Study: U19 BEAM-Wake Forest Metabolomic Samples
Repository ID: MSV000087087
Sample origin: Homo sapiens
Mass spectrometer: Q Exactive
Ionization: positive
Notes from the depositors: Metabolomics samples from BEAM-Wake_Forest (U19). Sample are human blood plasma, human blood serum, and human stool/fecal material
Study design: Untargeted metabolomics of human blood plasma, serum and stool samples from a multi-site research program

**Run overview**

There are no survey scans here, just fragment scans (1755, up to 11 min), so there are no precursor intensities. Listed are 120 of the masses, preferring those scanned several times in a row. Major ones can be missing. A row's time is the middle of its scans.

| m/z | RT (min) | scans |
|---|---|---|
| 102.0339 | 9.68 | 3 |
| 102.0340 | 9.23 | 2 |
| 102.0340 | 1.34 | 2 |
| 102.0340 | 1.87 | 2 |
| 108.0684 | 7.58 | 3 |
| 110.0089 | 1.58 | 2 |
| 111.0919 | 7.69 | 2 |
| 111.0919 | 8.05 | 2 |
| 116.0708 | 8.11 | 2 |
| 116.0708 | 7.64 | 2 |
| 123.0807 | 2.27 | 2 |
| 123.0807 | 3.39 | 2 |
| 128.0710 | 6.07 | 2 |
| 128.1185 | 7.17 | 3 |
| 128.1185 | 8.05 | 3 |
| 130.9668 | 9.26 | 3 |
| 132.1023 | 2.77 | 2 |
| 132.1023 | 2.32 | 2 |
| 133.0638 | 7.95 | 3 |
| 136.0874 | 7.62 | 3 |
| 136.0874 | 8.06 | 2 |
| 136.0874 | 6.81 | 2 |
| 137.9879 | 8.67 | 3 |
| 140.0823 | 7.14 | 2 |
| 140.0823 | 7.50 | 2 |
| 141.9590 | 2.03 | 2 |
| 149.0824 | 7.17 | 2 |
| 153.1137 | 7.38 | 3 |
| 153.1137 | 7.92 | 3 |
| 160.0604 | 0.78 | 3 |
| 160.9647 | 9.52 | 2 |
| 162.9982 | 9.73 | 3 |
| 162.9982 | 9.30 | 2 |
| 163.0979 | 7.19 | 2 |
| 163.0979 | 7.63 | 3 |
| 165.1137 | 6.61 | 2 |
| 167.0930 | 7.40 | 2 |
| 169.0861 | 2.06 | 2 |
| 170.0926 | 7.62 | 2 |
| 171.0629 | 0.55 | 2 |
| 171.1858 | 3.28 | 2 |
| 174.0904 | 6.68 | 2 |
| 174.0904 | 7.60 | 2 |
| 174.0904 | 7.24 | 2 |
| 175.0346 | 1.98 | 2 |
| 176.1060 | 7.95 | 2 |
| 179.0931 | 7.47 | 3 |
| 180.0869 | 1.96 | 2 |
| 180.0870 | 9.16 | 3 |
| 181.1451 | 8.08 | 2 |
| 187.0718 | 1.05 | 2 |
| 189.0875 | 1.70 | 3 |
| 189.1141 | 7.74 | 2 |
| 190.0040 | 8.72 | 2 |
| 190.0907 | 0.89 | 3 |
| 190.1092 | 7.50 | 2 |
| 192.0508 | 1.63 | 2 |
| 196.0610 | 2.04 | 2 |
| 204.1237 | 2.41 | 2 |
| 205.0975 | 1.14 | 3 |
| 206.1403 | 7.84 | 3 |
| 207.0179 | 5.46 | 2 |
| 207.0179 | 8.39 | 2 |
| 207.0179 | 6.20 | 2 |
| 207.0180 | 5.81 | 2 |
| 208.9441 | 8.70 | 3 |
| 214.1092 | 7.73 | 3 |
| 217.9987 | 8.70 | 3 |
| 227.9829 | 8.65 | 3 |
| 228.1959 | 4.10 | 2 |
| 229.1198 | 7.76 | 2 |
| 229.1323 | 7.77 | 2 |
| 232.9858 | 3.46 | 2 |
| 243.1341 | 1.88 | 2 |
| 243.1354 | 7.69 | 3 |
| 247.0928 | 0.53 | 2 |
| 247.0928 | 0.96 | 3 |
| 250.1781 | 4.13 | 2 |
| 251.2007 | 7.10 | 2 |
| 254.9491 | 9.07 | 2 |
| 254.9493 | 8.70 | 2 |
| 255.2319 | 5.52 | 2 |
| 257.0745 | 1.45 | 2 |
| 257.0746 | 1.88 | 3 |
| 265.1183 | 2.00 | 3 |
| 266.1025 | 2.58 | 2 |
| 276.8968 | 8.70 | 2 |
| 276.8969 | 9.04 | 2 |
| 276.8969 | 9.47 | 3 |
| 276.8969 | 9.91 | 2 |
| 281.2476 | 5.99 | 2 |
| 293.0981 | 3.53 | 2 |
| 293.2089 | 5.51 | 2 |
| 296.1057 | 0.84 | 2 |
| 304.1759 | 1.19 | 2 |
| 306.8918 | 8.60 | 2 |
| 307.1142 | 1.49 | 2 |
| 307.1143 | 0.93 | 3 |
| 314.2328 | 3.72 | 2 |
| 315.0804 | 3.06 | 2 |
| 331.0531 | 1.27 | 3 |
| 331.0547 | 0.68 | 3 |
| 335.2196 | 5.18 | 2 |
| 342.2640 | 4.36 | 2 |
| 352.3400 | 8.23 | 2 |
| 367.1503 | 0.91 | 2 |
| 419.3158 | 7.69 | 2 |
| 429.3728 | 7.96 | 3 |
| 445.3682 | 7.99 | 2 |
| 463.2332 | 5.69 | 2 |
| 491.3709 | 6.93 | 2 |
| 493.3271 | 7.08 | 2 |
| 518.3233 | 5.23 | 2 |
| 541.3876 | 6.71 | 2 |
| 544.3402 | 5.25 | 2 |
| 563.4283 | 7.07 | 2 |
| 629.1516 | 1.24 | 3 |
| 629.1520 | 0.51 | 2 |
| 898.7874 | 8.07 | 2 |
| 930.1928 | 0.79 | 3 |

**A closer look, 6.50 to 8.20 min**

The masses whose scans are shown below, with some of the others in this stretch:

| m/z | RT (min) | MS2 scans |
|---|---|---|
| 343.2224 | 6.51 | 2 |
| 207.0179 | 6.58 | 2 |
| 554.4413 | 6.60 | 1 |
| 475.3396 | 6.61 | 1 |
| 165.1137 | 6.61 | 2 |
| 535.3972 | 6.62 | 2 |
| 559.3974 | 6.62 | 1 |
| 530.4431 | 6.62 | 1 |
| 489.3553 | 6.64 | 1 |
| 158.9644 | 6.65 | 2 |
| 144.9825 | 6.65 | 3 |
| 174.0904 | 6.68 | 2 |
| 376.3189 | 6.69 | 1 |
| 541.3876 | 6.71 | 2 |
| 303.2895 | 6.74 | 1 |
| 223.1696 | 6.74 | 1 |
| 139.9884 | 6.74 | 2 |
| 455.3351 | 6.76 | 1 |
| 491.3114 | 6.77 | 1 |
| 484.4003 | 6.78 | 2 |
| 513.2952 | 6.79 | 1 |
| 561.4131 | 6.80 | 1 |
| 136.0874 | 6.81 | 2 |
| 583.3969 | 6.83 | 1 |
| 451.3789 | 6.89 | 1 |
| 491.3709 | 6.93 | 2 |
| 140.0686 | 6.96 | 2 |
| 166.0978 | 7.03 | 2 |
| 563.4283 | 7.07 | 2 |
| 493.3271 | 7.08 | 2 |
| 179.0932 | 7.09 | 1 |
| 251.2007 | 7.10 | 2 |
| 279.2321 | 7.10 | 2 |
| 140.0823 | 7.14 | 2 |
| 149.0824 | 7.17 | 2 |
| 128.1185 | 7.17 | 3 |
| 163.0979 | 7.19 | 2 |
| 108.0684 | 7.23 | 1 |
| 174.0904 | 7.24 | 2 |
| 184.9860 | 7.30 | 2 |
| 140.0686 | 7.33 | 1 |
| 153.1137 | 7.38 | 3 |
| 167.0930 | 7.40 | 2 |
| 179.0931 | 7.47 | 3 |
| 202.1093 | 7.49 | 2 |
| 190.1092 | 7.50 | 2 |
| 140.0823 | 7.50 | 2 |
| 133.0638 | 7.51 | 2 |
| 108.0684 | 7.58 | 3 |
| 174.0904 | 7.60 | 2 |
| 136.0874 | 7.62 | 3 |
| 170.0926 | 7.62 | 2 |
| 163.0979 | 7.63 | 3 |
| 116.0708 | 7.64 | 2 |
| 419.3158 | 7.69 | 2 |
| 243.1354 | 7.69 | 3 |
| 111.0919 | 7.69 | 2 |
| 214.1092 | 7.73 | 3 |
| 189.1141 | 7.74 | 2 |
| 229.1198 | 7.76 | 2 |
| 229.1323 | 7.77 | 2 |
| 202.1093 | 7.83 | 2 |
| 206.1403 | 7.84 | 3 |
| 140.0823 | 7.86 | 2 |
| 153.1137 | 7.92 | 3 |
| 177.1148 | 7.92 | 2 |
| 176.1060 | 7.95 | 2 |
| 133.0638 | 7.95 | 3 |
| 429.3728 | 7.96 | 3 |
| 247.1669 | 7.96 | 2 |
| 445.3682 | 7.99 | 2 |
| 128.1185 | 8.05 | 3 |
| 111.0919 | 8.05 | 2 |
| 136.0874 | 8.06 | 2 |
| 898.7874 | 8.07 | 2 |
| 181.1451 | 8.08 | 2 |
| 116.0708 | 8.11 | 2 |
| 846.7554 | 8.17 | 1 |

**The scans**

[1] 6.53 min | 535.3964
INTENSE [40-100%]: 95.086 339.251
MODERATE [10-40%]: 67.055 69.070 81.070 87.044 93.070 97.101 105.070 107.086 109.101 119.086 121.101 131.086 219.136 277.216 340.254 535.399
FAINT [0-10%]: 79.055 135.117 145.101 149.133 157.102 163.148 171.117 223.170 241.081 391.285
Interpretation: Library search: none. No formula scored well. Low-mass fragments fit 109.101 C8H13+, 95.086 C7H11+, 93.070 C7H9+, 81.070 C6H9+, 67.055 C5H7+.

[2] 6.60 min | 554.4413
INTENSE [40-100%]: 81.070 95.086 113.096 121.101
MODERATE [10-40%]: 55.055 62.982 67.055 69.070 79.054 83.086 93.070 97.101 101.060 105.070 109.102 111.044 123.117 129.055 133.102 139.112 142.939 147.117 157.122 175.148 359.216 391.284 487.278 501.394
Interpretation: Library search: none. Formula candidates: C32H60NO6+, score 0.66. If right, neutral C32H56O6, [M+NH4]+. Low-mass fragments fit 121.101 C9H13+, 113.096 C7H13O+, 95.086 C7H11+, 93.070 C7H9+, 81.070 C6H9+.

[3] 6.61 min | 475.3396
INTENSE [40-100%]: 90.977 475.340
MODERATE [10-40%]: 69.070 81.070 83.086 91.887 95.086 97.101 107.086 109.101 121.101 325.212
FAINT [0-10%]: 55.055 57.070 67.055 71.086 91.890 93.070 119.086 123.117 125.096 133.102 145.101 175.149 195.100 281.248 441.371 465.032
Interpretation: Ion formula probably C27H48NaO5+. Another ion of the same compound would help confirm this. (p = 0.73)

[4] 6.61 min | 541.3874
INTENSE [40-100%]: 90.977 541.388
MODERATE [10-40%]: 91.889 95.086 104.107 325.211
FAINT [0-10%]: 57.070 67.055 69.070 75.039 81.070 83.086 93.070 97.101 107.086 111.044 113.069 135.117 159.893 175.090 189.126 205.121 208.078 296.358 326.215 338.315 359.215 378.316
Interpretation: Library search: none. No formula scored well. Low-mass fragments fit 104.107 C5H14NO+, 95.086 C7H11+, 83.086 C6H11+, 81.070 C6H9+, 69.070 C5H9+. Possible markers: 104.107 (choline).

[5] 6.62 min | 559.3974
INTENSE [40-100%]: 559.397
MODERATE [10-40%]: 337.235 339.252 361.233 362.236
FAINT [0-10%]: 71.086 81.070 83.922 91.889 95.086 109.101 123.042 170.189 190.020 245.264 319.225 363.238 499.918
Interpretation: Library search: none. No formula scored well. Low-mass fragments fit 109.101 C8H13+, 95.086 C7H11+, 81.070 C6H9+, 71.086 C5H11+.

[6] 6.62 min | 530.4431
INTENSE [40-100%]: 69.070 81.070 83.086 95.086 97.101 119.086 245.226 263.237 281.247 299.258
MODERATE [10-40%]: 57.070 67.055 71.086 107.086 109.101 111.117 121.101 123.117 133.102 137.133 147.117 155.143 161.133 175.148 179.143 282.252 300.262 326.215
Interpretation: Likely formula C30H56O6 ([M+NH4]+, ion C30H60NO6+). A better scan would help confirm this. (p = 0.84)

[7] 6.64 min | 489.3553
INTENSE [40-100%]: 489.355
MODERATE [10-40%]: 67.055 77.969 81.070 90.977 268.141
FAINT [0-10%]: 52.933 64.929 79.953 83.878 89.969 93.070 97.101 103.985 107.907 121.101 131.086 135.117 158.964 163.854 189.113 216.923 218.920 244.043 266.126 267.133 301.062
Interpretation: Ion formula C28H50NaO5+; adduct and structure open. Another ion of the same compound would help confirm this.

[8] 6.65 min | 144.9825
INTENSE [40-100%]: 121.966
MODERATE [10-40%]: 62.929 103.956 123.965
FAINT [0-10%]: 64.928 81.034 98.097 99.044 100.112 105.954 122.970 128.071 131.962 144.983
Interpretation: Likely inorganic or metal-containing ion. (p = 0.80)

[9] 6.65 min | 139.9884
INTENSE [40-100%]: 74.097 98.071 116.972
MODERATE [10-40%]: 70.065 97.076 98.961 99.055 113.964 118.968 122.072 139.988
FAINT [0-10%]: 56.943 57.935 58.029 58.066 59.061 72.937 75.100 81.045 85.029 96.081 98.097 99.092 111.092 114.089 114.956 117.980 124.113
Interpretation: Likely inorganic or metal-containing ion. A better scan would help confirm this. (p = 0.78)

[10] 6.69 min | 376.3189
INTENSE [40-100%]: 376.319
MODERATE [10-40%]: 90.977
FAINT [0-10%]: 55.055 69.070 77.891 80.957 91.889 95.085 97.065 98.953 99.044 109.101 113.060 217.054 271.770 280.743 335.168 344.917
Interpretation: Ion formula C22H43NNaO2+; adduct and structure open. Another ion of the same compound would help confirm this.

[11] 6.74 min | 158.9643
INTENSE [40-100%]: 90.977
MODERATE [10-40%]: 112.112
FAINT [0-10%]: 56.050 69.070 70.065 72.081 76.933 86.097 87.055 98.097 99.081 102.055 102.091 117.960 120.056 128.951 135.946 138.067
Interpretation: Likely salt cluster ion. A better scan would help confirm this. (p = 0.78)

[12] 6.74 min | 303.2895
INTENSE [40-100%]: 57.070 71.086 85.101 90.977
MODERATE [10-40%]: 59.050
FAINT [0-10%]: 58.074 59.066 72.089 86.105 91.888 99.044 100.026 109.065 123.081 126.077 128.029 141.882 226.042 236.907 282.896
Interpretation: Tentatively 1-(1-dodecoxypropan-2-yloxy)propan-2-ol, CCCCCCCCCCCCOCC(C)OCC(C)O or a related isomer (C18H38O3, [M+H]+). (p = 0.53)

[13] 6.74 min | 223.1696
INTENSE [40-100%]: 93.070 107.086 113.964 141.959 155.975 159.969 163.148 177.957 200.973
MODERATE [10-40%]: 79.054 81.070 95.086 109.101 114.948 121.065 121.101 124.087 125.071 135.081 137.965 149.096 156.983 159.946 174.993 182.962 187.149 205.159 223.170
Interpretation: Ion formula probably C14H23O2+. Some main peaks are unassigned, so the spectrum may be mixed.

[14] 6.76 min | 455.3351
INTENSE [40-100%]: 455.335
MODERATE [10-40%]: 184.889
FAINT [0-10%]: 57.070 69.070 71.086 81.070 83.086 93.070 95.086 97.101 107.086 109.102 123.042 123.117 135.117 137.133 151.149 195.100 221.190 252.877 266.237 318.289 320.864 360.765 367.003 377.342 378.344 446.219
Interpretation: Ion formula probably C24H48NaO6+. A better scan would help confirm this. (p = 0.73)

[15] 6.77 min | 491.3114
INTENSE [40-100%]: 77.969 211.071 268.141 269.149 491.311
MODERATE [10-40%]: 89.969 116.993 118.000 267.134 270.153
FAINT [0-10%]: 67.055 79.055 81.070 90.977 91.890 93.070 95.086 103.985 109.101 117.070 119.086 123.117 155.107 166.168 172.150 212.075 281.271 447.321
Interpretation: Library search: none. No formula scored well. Low-mass fragments fit 123.117 C9H15+, 109.101 C8H13+, 95.086 C7H11+, 93.070 C7H9+, 81.070 C6H9+.

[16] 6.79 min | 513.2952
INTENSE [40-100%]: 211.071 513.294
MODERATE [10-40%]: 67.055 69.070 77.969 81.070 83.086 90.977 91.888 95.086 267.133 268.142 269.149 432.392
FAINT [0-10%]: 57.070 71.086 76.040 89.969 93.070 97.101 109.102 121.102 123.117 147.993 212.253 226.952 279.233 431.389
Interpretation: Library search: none. No formula scored well. Low-mass fragments fit 95.086 C7H11+, 83.086 C6H11+, 81.070 C6H9+, 69.070 C5H9+, 67.055 C5H7+.

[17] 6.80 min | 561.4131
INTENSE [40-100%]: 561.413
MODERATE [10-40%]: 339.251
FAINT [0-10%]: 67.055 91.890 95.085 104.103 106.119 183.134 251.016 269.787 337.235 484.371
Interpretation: Ion formula probably C32H58NaO6+. A better scan would help confirm this. (p = 0.74)

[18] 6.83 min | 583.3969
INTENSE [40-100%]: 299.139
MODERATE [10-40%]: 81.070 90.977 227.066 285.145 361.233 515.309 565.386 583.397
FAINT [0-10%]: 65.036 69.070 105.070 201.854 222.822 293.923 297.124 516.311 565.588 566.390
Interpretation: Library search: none. Formula candidates: C31H55N2O8+, score 0.35. Precursor loses H2O to 565.386. Low-mass fragments fit 105.070 C8H9+, 81.070 C6H9+, 69.070 C5H9+.

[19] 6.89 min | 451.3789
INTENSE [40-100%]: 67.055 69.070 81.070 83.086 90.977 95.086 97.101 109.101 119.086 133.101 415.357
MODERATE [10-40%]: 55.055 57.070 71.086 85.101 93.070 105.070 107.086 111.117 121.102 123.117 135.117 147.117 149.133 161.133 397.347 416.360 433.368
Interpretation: Ion formula C28H51O4+; adduct and structure open. (p = 0.97)

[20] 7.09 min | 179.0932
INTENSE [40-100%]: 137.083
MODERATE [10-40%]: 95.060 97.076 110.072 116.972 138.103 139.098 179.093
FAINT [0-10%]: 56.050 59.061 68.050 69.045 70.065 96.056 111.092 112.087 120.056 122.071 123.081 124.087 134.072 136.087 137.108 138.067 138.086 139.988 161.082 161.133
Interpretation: Likely formula C8H10N4O ([M+H]+, ion C8H11N4O+). (p = 0.83)

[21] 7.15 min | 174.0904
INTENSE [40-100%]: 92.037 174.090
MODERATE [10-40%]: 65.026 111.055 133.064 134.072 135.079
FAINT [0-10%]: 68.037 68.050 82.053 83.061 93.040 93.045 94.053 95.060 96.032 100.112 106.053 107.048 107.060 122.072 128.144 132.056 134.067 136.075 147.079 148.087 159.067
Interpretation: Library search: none. No formula scored well. Precursor loses HCN to 147.079. Low-mass fragments fit 134.072 C7H8N3+, 132.056 C7H6N3+, 100.112 C6H14N+.

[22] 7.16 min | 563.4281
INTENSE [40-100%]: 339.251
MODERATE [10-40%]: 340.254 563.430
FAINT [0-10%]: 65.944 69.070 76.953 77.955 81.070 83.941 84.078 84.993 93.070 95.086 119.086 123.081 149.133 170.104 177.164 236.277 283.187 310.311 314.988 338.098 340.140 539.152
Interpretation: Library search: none. No formula scored well. Low-mass fragments fit 123.081 C8H11O+, 119.086 C9H11+, 95.086 C7H11+, 93.070 C7H9+, 81.070 C6H9+.

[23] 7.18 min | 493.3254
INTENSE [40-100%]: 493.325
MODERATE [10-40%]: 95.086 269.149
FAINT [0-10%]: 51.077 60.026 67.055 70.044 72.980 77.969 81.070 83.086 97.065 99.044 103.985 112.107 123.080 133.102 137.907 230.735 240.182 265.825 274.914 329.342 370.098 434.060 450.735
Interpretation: Ion formula probably C25H46N2NaO6+. (p = 0.52)

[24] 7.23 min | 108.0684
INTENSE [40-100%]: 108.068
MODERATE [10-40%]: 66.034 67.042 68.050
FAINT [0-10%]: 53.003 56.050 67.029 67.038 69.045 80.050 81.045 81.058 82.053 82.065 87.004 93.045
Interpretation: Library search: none. No formula scored well. Precursor loses HCN to 81.058. Low-mass fragments fit 93.045 C5H5N2+, 80.050 C5H6N+, 68.050 C4H6N+, 67.029 C3H3N2+, 66.034 C4H4N+.

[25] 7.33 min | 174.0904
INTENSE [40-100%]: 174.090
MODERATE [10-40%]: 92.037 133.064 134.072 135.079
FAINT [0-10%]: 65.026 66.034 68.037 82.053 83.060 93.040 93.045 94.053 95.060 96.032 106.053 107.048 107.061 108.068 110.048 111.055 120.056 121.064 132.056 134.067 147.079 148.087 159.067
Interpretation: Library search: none. No formula scored well. Precursor loses HCN to 147.079. Low-mass fragments fit 159.067 C8H7N4+, 134.072 C7H8N3+, 132.056 C7H6N3+, 107.061 C6H7N2+.

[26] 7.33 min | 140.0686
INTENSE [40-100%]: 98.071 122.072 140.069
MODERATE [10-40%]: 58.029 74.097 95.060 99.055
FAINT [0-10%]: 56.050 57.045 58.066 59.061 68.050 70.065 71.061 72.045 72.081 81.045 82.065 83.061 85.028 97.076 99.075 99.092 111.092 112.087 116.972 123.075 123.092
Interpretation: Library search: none. No formula scored well. Low-mass fragments fit 99.055 C4H7N2O+, 98.071 C4H8N3+, 95.060 C5H7N2+, 71.061 C3H7N2+, 58.029 C2H4NO+.

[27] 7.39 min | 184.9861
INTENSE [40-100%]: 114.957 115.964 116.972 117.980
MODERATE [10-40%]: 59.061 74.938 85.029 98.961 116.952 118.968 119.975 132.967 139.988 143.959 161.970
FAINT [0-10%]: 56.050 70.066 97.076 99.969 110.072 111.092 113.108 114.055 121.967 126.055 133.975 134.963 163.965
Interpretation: Likely inorganic or metal-containing ion. A better scan would help confirm this. (p = 0.78)

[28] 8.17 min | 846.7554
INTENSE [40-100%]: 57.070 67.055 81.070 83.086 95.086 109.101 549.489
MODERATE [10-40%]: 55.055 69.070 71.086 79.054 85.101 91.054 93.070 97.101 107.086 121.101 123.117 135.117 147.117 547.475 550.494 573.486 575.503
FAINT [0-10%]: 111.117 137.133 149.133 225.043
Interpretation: Lipid: TG 50:3 (C53H96O6, [M+NH4]+). Sum composition; the individual chains are not resolved.

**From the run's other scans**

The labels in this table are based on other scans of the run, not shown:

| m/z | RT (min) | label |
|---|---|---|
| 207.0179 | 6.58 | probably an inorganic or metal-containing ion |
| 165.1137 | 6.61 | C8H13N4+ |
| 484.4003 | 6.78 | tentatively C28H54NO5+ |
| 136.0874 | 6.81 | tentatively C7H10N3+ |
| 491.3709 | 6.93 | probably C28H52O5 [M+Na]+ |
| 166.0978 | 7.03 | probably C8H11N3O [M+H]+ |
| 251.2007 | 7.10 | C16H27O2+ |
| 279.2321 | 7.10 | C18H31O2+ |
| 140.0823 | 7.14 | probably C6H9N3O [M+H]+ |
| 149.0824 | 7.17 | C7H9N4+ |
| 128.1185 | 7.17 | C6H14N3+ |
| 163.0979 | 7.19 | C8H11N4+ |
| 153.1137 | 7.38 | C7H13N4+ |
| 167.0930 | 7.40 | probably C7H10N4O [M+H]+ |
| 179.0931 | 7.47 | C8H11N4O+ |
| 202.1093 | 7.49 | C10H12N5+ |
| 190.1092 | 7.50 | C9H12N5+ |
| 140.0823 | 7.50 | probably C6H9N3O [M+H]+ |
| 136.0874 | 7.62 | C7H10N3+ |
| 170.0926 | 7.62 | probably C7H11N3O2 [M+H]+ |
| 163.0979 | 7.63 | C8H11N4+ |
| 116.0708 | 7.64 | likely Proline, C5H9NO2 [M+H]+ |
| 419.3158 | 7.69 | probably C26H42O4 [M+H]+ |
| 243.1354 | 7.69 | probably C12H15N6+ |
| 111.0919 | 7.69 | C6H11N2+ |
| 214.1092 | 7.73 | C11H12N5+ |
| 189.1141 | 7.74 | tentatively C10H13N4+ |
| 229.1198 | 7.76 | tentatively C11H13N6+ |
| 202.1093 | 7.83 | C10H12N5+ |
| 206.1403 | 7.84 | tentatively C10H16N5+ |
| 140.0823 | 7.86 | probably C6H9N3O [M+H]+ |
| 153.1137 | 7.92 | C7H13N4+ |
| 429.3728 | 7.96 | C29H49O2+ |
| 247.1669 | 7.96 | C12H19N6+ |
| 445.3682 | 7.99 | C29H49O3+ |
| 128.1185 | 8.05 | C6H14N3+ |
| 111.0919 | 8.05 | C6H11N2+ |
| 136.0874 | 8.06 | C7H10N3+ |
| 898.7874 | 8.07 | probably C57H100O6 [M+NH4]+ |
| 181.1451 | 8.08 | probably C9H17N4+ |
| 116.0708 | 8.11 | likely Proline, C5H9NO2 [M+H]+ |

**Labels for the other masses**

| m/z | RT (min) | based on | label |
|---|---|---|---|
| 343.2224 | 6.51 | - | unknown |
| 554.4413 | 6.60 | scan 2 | unknown |
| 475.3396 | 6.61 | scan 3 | tentatively C27H48NaO5+ |
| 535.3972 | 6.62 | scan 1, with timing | probably [M+Na]+ of the molecule that gives 530.4431 (C30H56O6) |
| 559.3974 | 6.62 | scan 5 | unknown |
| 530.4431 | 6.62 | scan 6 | probably C30H56O6 [M+NH4]+ |
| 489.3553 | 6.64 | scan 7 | probably C28H50NaO5+ |
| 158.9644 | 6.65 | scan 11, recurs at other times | probably a salt cluster ion (perhaps background, or a peak's tail) |
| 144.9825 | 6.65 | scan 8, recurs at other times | probably an inorganic or metal-containing ion (perhaps background, or a peak's tail) |
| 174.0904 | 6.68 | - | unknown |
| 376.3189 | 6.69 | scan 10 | probably C22H43NNaO2+ |
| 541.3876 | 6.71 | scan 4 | unknown |
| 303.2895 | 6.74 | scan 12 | tentatively 1-(1-dodecoxypropan-2-yloxy)propan-2-ol or an isomer, C18H38O3 [M+H]+, usually a lab contaminant |
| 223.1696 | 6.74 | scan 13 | tentatively C14H23O2+ (the spectrum may be mixed) |
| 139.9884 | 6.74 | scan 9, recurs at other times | probably an inorganic or metal-containing ion (perhaps background, or a peak's tail) |
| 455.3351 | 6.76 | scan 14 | tentatively C24H48NaO6+ |
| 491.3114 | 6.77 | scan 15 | unknown |
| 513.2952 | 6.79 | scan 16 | unknown |
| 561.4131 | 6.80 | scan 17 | tentatively C32H58NaO6+ |
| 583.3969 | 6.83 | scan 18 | unknown |
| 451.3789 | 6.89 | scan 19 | C28H51O4+ |
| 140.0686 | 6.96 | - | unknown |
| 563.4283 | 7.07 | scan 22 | unknown |
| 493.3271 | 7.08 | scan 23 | tentatively C25H46N2NaO6+ |
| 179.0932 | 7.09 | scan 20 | probably C8H10N4O [M+H]+ |
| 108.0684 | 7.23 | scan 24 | unknown |
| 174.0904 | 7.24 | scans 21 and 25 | unknown |
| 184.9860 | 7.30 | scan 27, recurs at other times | probably an inorganic or metal-containing ion (perhaps background, or a peak's tail) |
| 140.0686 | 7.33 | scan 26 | unknown |
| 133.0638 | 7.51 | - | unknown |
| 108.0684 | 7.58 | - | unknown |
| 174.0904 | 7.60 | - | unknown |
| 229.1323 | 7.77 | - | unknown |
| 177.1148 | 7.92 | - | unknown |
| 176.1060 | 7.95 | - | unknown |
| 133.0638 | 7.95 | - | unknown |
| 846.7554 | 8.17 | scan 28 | TG 50:3, C53H96O6 [M+NH4]+ |

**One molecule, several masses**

- At 6.62 min, 2 masses probably come from one molecule, C30H56O6: 530.4431 [M+NH4]+ and 535.3972 [M+Na]+.